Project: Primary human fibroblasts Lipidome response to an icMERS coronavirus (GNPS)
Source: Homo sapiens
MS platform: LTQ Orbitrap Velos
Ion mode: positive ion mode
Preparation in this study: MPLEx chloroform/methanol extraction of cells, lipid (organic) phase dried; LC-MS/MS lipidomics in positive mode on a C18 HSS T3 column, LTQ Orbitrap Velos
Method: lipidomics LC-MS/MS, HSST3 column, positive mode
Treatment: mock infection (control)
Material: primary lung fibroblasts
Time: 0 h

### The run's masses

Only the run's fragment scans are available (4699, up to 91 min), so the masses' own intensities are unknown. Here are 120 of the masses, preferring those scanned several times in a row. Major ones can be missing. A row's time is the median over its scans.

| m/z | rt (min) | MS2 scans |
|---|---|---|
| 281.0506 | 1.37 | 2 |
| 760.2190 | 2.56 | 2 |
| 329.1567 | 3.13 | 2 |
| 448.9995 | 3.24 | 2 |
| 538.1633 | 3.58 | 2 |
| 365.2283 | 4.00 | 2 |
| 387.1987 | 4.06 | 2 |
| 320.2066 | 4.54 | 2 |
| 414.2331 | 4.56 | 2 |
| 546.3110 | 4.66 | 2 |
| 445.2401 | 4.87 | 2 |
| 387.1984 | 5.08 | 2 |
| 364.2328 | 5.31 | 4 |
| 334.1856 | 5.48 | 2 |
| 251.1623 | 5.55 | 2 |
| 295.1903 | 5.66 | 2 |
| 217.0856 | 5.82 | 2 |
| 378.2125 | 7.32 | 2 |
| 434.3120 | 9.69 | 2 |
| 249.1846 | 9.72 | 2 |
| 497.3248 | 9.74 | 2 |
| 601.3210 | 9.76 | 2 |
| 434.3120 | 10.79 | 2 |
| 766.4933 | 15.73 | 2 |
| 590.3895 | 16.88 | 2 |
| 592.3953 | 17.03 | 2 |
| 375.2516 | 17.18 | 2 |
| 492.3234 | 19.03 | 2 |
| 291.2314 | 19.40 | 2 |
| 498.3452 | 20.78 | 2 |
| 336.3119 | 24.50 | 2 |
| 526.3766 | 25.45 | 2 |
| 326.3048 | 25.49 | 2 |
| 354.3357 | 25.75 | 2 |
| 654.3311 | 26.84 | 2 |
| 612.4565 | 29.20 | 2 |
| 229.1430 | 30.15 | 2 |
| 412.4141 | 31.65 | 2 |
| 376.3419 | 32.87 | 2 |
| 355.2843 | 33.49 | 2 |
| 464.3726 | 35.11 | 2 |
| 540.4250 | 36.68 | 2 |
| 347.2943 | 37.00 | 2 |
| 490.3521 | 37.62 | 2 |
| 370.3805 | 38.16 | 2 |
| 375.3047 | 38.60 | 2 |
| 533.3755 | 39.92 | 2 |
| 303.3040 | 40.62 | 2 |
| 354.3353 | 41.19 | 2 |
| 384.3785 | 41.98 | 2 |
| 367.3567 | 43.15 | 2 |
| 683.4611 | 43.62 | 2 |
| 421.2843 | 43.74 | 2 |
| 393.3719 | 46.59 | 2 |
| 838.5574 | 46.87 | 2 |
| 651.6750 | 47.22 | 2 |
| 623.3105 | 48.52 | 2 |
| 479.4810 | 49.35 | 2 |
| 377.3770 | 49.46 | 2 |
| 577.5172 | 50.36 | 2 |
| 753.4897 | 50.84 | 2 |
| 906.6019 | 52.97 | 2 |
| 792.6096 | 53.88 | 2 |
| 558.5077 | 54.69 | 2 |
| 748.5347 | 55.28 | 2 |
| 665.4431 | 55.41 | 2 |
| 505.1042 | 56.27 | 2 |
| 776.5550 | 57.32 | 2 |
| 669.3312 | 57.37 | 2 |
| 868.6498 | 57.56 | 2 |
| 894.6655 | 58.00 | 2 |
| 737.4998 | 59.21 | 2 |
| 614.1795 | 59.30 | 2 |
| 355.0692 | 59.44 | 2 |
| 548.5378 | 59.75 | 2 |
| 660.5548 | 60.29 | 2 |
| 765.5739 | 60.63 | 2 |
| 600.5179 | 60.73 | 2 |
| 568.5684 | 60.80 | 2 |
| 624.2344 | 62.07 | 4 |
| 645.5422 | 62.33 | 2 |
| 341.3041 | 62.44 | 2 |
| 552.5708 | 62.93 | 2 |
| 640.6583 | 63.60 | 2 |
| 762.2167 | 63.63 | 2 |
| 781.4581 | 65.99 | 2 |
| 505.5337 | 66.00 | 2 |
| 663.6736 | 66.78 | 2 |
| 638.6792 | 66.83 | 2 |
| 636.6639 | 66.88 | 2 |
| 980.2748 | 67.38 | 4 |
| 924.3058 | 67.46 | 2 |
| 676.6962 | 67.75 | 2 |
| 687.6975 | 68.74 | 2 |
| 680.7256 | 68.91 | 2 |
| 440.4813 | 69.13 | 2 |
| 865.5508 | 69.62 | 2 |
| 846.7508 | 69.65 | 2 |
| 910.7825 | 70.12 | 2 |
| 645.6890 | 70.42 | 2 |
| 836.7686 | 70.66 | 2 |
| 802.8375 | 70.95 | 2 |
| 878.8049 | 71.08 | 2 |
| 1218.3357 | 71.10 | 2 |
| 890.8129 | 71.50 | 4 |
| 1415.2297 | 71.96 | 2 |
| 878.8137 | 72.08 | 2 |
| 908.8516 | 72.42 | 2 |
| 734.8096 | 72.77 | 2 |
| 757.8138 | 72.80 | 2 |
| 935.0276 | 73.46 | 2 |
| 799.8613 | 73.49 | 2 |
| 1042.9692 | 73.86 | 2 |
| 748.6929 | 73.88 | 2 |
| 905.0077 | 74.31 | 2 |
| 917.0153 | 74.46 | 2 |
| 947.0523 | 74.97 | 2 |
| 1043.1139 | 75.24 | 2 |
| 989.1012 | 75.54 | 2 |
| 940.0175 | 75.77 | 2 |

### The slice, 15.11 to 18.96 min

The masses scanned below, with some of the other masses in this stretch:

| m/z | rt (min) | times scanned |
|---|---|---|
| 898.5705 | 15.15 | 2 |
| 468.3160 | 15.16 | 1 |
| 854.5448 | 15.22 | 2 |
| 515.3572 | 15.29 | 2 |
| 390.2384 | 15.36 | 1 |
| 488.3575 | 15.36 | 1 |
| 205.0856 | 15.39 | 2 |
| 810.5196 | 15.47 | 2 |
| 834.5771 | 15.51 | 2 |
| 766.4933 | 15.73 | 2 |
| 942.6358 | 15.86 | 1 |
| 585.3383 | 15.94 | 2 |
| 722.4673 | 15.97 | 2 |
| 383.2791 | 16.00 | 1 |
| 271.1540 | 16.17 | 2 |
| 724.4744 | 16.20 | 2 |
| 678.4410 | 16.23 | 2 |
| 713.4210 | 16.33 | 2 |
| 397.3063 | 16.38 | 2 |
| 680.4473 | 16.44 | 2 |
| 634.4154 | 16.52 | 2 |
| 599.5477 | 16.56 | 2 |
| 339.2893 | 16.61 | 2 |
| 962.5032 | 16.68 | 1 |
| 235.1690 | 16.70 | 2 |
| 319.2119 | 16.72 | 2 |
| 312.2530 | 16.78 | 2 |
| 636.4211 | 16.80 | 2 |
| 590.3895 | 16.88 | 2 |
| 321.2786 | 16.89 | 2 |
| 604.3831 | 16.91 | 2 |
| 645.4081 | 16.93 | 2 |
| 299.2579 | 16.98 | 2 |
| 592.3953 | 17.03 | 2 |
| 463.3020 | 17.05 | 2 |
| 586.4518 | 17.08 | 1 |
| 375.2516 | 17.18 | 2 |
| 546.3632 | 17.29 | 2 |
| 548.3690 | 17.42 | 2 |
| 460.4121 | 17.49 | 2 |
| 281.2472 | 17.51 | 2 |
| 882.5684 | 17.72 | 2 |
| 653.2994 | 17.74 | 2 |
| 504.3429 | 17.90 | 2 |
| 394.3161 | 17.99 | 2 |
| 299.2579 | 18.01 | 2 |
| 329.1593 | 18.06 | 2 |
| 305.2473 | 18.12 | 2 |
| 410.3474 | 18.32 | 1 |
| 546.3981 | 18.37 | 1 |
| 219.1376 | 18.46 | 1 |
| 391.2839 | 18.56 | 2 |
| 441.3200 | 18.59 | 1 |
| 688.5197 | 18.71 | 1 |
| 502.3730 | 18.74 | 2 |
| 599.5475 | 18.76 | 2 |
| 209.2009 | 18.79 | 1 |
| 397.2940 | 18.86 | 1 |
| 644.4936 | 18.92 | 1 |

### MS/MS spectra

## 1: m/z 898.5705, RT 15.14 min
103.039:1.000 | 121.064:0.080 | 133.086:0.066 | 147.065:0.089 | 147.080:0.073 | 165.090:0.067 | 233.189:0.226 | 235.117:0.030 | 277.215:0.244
Ion C44H84NO17+, likely [M+NH4]+ of C44H80O17; structure open.
Possible structures for C44H80O17 [M+NH4]+ (probability): 0.19 CCCCCCCCc1ccc(OCCOCCOCCOCCOCCOCCOCCOCCOCCOCCOCCOCCOCCOCCOCC(=O)O)cc1; 0.09 CC(C)(C)CC(C)(C)c1ccc(OCCOCCOCCOCCOCCOCCOCCOCCOCCOCCOCCOCCOCCOCCOCC(=O)O)cc1 (in silico); 0.72 not listed
Peak formulas, by exact mass: 277.215 C18H29O2+; 233.189 C16H25O+; 165.090 C10H13O2+; 147.080 C10H11O+; 147.065 C6H11O4+; 133.086 C6H13O3+; 121.064 C8H9O+; 103.039 C4H7O3+

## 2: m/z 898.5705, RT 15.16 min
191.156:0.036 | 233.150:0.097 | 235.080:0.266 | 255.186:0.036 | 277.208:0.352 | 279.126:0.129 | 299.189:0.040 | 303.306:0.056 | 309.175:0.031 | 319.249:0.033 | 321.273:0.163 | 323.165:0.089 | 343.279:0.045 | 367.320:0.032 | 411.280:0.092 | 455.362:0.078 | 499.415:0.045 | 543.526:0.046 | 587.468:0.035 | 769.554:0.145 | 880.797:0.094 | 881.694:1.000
Composition C44H84NO17+; not identified further. This scan alone may not settle the call. Some main peaks are unassigned, so the spectrum may be mixed.

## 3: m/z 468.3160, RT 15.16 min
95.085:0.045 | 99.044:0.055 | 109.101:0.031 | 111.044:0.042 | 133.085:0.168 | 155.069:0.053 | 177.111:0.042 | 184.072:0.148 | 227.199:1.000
Formula candidates: C22H46NO9+ 0.44; C26H46NO4S+ 0.12.

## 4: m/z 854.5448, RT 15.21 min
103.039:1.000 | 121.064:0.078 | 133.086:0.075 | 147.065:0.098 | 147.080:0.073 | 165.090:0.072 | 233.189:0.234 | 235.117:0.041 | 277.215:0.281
Tentatively CCCCCCCCc1ccc(OCCOCCOCCOCCOCCOCCOCCOCCOCCOCCOCCOCCOCCOCC(=O)O)cc1 or a related isomer (C42H76O16, [M+NH4]+).
Peak formulas, by exact mass: 277.215 C18H29O2+; 235.117 C10H19O6+; 233.189 C16H25O+; 165.090 C10H13O2+; 147.080 C10H11O+; 147.065 C6H11O4+; 133.086 C6H13O3+; 121.064 C8H9O+; 103.039 C4H7O3+

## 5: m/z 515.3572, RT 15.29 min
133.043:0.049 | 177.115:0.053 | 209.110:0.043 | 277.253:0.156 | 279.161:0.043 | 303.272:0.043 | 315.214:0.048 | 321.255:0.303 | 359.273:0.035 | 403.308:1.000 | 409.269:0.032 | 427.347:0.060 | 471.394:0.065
Composition C28H51O8+; not identified further. This scan alone may not settle the call.

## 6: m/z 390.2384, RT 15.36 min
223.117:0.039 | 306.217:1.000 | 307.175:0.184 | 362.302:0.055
Formula candidates: C21H32N3O4+ 0.15.

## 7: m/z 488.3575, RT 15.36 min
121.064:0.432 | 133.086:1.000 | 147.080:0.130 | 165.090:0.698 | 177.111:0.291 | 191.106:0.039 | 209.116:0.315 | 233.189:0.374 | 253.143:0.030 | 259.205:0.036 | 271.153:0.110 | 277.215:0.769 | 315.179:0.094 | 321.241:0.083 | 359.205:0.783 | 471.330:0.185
Tentatively CC(C)(C)CC(C)(C)c1ccc(OCCOCCOCCOCCOCCOCCO)cc1 or a related isomer (C26H46O7, [M+NH4]+). Class: Benzene and substituted derivatives.
Possible structures for C26H46O7 [M+NH4]+ (probability): 0.42 CC(C)(C)CC(C)(C)c1ccc(OCCOCCOCCOCCOCCOCCO)cc1; 0.58 not listed
Peak formulas, by exact mass: 471.330 C26H47O7+ (loss of NH3); 359.205 C18H31O7+; 315.179 C16H27O6+; 271.153 C14H23O5+; 233.189 C16H25O+; 209.116 C12H17O3+; 165.090 C10H13O2+; 147.080 C10H11O+; 121.064 C8H9O+

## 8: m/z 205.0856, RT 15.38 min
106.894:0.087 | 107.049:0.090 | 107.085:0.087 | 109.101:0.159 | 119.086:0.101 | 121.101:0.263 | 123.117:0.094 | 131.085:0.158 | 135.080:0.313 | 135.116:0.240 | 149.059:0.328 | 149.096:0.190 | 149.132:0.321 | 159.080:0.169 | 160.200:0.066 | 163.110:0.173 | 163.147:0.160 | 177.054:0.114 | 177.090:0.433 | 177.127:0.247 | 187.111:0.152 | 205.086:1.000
Ion formula probably C12H13O3+.
Peak formulas, by exact mass: 205.086 C12H13O3+ precursor; 177.090 C11H13O2+ (loss of CO); 177.054 C10H9O3+ (loss of C2H4); 159.080 C11H11O+ (loss of CH2O2); 149.096 C10H13O+ (loss of C2O2); 149.059 C9H9O2+ (loss of C3H4O); 135.080 C9H11O+ (loss of C3H2O2); 131.085 C10H11+ (loss of C2H2O3); 121.101 C9H13+ (loss of C3O3); 119.086 C9H11+ (loss of C3H2O3); 107.085 C8H11+ (loss of C4H2O3); 107.049 C7H7O+ (loss of C5H6O2)

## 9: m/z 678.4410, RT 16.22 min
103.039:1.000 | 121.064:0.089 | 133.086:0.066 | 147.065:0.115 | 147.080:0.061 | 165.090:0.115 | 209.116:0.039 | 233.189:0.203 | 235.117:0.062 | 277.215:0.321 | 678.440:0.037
Ion C34H64NO12+, likely [M+NH4]+ of C34H60O12; structure open.
Possible structures for C34H60O12 [M+NH4]+ (probability): 0.14 CC(C)(C)CC(C)(C)c1ccc(OCCOCCOCCOCCOCCOCCOCCOCCOCCOCC(=O)O)cc1 (in silico); 0.14 CCCCCCCCc1ccc(OCCOCCOCCOCCOCCOCCOCCOCCOCCOCC(=O)O)cc1; 0.72 not listed
Peak formulas, by exact mass: 678.440 C34H64NO12+ precursor; 277.215 C18H29O2+; 235.117 C10H19O6+; 233.189 C16H25O+; 165.090 C10H13O2+; 147.080 C10H11O+; 147.065 C6H11O4+; 133.086 C6H13O3+; 121.064 C8H9O+; 103.039 C4H7O3+

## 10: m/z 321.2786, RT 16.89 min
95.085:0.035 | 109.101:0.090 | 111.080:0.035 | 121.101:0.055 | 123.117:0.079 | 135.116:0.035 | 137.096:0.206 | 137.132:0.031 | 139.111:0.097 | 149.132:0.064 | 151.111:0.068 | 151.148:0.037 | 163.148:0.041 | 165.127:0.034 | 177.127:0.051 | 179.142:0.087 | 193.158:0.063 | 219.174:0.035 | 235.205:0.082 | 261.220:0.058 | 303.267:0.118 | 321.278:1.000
Ion C21H37O2+, likely [M+H]+ of C21H36O2; structure open.
Peak formulas, by exact mass: 321.278 C21H37O2+ precursor; 303.267 C21H35O+ (loss of H2O); 261.220 C18H29O+ (loss of C3H8O); 235.205 C16H27O+ (loss of C5H10O); 219.174 C15H23O+; 193.158 C13H21O+; 179.142 C12H19O+; 177.127 C12H17O+; 165.127 C11H17O+; 163.148 C12H19+; 151.148 C11H19+; 151.111 C10H15O+; 149.132 C11H17+; 139.111 C9H15O+; 137.132 C10H17+; 137.096 C9H13O+; 135.116 C10H15+; 123.117 C9H15+; 121.101 C9H13+; 111.080 C7H11O+; 109.101 C8H13+; 95.085 C7H11+

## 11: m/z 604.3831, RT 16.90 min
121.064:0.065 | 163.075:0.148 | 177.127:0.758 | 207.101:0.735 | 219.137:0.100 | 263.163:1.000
Cc1cc(CCC(=O)OCCOCCOCCOC(=O)CCc2cc(C)c(O)c(C(C)(C)C)c2)cc(C(C)(C)C)c1O or a close isomer (C34H50O8, [M+NH4]+). Class: Benzene and substituted derivatives.
Possible structures for C34H50O8 [M+NH4]+ (probability): 0.41 Cc1cc(CCC(=O)OCCOCCOCCOC(=O)CCc2cc(C)c(O)c(C(C)(C)C)c2)cc(C(C)(C)C)c1O; 0.59 not listed
Peak formulas, by exact mass: 263.163 C16H23O3+; 219.137 C14H19O2+; 207.101 C12H15O3+; 177.127 C12H17O+; 163.075 C10H11O2+; 121.064 C8H9O+

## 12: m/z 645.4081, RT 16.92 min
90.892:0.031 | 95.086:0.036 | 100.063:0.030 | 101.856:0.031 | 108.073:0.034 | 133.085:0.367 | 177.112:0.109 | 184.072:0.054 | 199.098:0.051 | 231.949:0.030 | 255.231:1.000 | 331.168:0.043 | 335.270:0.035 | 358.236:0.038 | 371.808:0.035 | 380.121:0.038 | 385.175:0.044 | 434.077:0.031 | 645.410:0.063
Composition C36H57N2O8+; not identified further. This ion alone may not settle the call.
Peak formulas, by exact mass: 645.410 C36H57N2O8+ precursor; 385.175 C21H25N2O5+; 331.168 C23H23O2+; 255.231 C16H31O2+

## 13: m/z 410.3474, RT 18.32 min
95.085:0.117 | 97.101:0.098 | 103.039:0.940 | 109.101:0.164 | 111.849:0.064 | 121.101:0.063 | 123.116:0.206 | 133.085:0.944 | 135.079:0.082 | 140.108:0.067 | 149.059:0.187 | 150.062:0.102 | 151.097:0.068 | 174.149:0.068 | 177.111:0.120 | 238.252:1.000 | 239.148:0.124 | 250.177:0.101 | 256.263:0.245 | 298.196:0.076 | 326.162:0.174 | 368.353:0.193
Small ions: 174.149 C9H20NO2+, 140.108 C8H14NO+, 123.116 C9H15+, 121.101 C9H13+, 109.101 C8H13+, 103.039 C4H7O3+, 97.101 C7H13+, 95.085 C7H11+.

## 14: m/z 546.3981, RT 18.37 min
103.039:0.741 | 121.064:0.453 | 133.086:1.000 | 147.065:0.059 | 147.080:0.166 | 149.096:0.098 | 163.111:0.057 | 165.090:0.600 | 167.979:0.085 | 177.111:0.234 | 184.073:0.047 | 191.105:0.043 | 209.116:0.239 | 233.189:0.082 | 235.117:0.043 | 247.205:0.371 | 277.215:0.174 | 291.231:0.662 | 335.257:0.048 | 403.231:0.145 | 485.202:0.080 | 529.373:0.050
Tentatively CCCCCCCCCc1ccc(OCCOCCOCCOCCOCCOCCOCCO)cc1 or a related isomer (C29H52O8, [M+NH4]+).
Possible structures for C29H52O8 [M+NH4]+ (probability): 0.11 CCCCCCCCCc1ccc(OCCOCCOCCOCCOCCOCCOCCO)cc1; 0.11 CCCCCCC(C)(C)c1ccc(OCCOCCOCCOCCOCCOCCOCCO)cc1; 0.78 not listed
Peak formulas, by exact mass: 529.373 C29H53O8+ (loss of NH3); 403.231 C20H35O8+; 291.231 C19H31O2+; 277.215 C18H29O2+; 247.205 C17H27O+; 235.117 C10H19O6+; 233.189 C16H25O+; 209.116 C12H17O3+; 191.105 C12H15O2+; 165.090 C10H13O2+; 163.111 C11H15O+; 149.096 C10H13O+; 147.080 C10H11O+; 147.065 C6H11O4+; 121.064 C8H9O+; 103.039 C4H7O3+

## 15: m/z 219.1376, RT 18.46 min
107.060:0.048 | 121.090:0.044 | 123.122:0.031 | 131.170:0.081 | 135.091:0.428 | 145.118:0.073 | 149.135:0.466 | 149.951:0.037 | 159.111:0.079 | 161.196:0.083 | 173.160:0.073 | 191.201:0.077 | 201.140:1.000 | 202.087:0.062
Ion formula probably C14H19O2+. This scan alone may not settle the call. Some main peaks are unassigned, so the spectrum may be mixed.

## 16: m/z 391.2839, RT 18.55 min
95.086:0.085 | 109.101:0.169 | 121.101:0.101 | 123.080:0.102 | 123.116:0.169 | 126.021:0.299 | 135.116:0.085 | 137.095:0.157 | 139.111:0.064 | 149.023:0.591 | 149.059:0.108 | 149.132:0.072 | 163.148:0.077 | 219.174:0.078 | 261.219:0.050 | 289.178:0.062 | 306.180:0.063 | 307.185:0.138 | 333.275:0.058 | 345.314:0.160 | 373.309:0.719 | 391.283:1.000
Ion formula probably C24H39O4+.
Peak formulas, by exact mass: 391.283 C24H39O4+ precursor; 289.178 C18H25O3+; 261.219 C18H29O+; 219.174 C15H23O+; 163.148 C12H19+; 149.132 C11H17+; 149.059 C9H9O2+; 149.023 C8H5O3+; 139.111 C9H15O+; 137.095 C9H13O+; 135.116 C10H15+; 123.116 C9H15+; 123.080 C8H11O+; 121.101 C9H13+; 109.101 C8H13+; 95.086 C7H11+

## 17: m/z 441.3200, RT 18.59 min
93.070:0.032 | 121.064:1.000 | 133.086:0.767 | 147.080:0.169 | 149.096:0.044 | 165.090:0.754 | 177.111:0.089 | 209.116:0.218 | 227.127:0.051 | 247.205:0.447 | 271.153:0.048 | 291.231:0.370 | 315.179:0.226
Tentatively CCCCCCCCCc1ccc(OCCOCCOCCOCCOCCO)cc1 or a related isomer (C25H44O6, [M+H]+). Class: Phenol ethers.
Possible structures for C25H44O6 [M+H]+ (probability): 0.13 CCCCCCCCCc1ccc(OCCOCCOCCOCCOCCO)cc1; 0.09 CCCCCCC(C)(C)c1ccc(OCCOCCOCCOCCOCCO)cc1; 0.04 CCC(C)CCC(CC)c1ccc(OCCOCCOCCOCCOCCO)cc1; 0.74 not listed
Peak formulas, by exact mass: 315.179 C16H27O6+; 291.231 C19H31O2+; 271.153 C14H23O5+; 247.205 C17H27O+; 227.127 C12H19O4+; 209.116 C12H17O3+; 165.090 C10H13O2+; 149.096 C10H13O+; 147.080 C10H11O+; 121.064 C8H9O+

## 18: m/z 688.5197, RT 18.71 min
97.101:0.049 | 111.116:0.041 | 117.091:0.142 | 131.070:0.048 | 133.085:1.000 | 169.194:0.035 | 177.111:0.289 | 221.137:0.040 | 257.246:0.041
Tentatively CCCCCCCCCCCCOCCOCCOCCOCCOCCOCCOCCOCCOCCOCCOCCO or a related isomer (C34H70O12, [M+NH4]+). Class: Organooxygen compounds.
Possible structures for C34H70O12 [M+NH4]+ (probability): 0.40 CCCCCCCCCCCCOCCOCCOCCOCCOCCOCCOCCOCCOCCOCCOCCO; 0.60 not listed
Peak formulas, by exact mass: 257.246 C16H33O2+; 221.137 C10H21O5+; 177.111 C8H17O4+; 133.085 C6H13O3+; 131.070 C6H11O3+; 117.091 C6H13O2+; 111.116 C8H15+; 97.101 C7H13+

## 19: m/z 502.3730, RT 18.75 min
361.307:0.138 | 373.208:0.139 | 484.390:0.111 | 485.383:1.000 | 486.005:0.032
Composition C27H52NO7+; not identified further. This scan alone may not settle the call. Some main peaks are unassigned, so the spectrum may be mixed.

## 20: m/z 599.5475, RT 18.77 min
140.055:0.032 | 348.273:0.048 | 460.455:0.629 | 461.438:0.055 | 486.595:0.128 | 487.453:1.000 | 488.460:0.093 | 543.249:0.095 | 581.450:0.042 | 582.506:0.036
Composition C35H67N8+; not identified further. This scan alone may not settle the call.

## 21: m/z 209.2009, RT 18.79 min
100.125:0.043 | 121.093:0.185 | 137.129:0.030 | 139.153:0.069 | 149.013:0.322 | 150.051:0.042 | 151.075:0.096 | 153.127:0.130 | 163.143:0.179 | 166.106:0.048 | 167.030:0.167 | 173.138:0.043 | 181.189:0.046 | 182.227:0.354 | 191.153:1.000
Ion formula probably C13H25N2+. This scan alone may not settle the call. Some main peaks are unassigned, so the spectrum may be mixed.

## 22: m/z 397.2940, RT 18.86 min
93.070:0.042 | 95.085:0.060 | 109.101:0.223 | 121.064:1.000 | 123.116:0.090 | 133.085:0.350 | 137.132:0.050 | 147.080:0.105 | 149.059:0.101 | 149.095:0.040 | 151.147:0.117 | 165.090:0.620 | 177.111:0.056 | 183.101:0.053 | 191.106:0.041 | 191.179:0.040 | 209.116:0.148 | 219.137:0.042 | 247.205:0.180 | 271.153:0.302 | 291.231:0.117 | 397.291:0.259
Tentatively nonoxynol 4, CCCCCCCCCc1ccc(OCCOCCOCCOCCO)cc1 or a related isomer (C23H40O5, [M+H]+).
Peak formulas, by exact mass: 397.291 C23H41O5+ precursor; 291.231 C19H31O2+; 271.153 C14H23O5+; 247.205 C17H27O+; 209.116 C12H17O3+; 191.179 C14H23+; 191.106 C12H15O2+; 183.101 C10H15O3+; 165.090 C10H13O2+; 151.147 C11H19+; 149.095 C10H13O+; 149.059 C9H9O2+; 147.080 C10H11O+; 137.132 C10H17+; 123.116 C9H15+; 121.064 C8H9O+; 109.101 C8H13+; 95.085 C7H11+; 93.070 C7H9+

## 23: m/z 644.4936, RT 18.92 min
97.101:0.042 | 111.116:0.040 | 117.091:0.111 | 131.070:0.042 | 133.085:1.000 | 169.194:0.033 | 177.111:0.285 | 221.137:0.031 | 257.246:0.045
Tentatively CCCCCCCCCCCCOCCOCCOCCOCCOCCOCCOCCOCCOCCOCCO or a related isomer (C32H66O11, [M+NH4]+). Class: Organooxygen compounds.
Possible structures for C32H66O11 [M+NH4]+ (probability): 0.40 CCCCCCCCCCCCOCCOCCOCCOCCOCCOCCOCCOCCOCCOCCO; 0.60 not listed
Peak formulas, by exact mass: 257.246 C16H33O2+; 177.111 C8H17O4+; 133.085 C6H13O3+; 131.070 C6H11O3+; 117.091 C6H13O2+; 97.101 C7H13+

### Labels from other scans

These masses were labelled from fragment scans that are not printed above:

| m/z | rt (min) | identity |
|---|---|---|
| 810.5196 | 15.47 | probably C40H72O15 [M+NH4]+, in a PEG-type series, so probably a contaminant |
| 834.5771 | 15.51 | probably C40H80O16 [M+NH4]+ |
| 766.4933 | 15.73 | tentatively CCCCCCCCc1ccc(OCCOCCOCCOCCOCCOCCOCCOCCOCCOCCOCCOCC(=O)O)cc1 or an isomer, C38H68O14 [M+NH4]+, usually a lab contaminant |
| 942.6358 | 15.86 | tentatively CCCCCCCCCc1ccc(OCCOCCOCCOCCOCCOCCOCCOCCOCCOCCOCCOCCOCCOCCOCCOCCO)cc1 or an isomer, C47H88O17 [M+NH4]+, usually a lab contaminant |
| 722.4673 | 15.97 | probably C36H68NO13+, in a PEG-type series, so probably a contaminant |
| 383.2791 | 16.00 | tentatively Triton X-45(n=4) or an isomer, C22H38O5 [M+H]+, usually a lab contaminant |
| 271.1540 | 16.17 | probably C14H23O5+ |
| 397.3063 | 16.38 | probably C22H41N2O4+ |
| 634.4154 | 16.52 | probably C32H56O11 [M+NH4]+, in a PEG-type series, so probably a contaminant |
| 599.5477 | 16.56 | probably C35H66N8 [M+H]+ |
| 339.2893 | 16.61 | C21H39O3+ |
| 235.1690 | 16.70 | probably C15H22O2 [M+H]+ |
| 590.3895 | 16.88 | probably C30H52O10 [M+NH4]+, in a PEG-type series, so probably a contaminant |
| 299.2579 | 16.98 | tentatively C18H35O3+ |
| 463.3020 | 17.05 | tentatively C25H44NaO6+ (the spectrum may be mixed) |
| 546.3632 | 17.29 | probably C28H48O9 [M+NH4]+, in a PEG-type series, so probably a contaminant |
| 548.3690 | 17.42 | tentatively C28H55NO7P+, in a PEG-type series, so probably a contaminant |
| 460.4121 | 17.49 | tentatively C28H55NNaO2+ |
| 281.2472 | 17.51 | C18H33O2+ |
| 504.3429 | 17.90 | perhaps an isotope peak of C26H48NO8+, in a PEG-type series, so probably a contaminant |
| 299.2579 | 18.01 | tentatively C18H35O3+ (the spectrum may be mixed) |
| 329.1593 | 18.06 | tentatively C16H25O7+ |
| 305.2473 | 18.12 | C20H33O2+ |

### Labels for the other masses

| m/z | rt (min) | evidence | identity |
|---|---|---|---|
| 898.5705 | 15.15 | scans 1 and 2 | probably C44H80O17 [M+NH4]+, in a PEG-type series, so probably a contaminant |
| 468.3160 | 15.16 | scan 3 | unlabelled |
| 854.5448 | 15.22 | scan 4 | tentatively CCCCCCCCc1ccc(OCCOCCOCCOCCOCCOCCOCCOCCOCCOCCOCCOCCOCCOCC(=O)O)cc1 or an isomer, C42H76O16 [M+NH4]+, usually a lab contaminant |
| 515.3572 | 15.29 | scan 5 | probably C28H51O8+ |
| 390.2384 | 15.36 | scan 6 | unlabelled |
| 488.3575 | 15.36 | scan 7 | tentatively CC(C)(C)CC(C)(C)c1ccc(OCCOCCOCCOCCOCCOCCO)cc1 or an isomer, C26H46O7 [M+NH4]+, usually a lab contaminant |
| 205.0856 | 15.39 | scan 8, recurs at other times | tentatively C12H13O3+ (perhaps background, or a peak's tail) |
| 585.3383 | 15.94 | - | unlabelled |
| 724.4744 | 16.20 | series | probably an ethoxylated polymer, one of a series 44.026 Da apart in neutral mass |
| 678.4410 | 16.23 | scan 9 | probably C34H60O12 [M+NH4]+, in a PEG-type series, so probably a contaminant |
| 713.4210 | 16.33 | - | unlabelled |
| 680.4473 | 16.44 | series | probably an ethoxylated polymer, one of a series 44.026 Da apart in neutral mass |
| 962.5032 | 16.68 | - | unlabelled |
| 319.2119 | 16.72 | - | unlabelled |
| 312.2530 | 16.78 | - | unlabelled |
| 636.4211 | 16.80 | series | probably an ethoxylated polymer, one of a series 44.026 Da apart in neutral mass |
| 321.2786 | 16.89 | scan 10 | probably C21H36O2 [M+H]+ |
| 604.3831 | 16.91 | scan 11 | Cc1cc(CCC(=O)OCCOCCOCCOC(=O)CCc2cc(C)c(O)c(C(C)(C)C)c2)cc(C(C)(C)C)c1O or an isomer, C34H50O8 [M+NH4]+, usually a lab contaminant |
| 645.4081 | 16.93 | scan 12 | probably C36H57N2O8+ |
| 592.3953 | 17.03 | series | probably an ethoxylated polymer, one of a series 44.026 Da apart in neutral mass |
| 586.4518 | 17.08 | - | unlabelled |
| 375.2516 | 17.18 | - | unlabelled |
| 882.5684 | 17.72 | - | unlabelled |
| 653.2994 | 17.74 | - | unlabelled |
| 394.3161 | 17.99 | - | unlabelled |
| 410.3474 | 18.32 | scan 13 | unlabelled |
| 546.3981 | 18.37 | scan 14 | tentatively CCCCCCCCCc1ccc(OCCOCCOCCOCCOCCOCCOCCO)cc1 or an isomer, C29H52O8 [M+NH4]+, usually a lab contaminant |
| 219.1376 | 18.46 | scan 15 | tentatively C14H19O2+ (the spectrum may be mixed) |
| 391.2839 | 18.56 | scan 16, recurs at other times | tentatively C24H39O4+ (perhaps background, or a peak's tail) |
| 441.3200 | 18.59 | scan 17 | tentatively CCCCCCCCCc1ccc(OCCOCCOCCOCCOCCO)cc1 or an isomer, C25H44O6 [M+H]+, usually a lab contaminant |
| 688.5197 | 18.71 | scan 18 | tentatively CCCCCCCCCCCCOCCOCCOCCOCCOCCOCCOCCOCCOCCOCCOCCO or an isomer, C34H70O12 [M+NH4]+, usually a lab contaminant |
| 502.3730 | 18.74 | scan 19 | probably C27H52NO7+ (the spectrum may be mixed) |
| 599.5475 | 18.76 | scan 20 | probably C35H67N8+ |
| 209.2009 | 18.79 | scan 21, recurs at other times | tentatively C13H25N2+ (the spectrum may be mixed) (perhaps background, or a peak's tail) |
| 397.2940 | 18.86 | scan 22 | tentatively nonoxynol 4 or an isomer, C23H40O5 [M+H]+, usually a lab contaminant |
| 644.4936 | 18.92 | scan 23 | tentatively CCCCCCCCCCCCOCCOCCOCCOCCOCCOCCOCCOCCOCCOCCO or an isomer, C32H66O11 [M+NH4]+, usually a lab contaminant |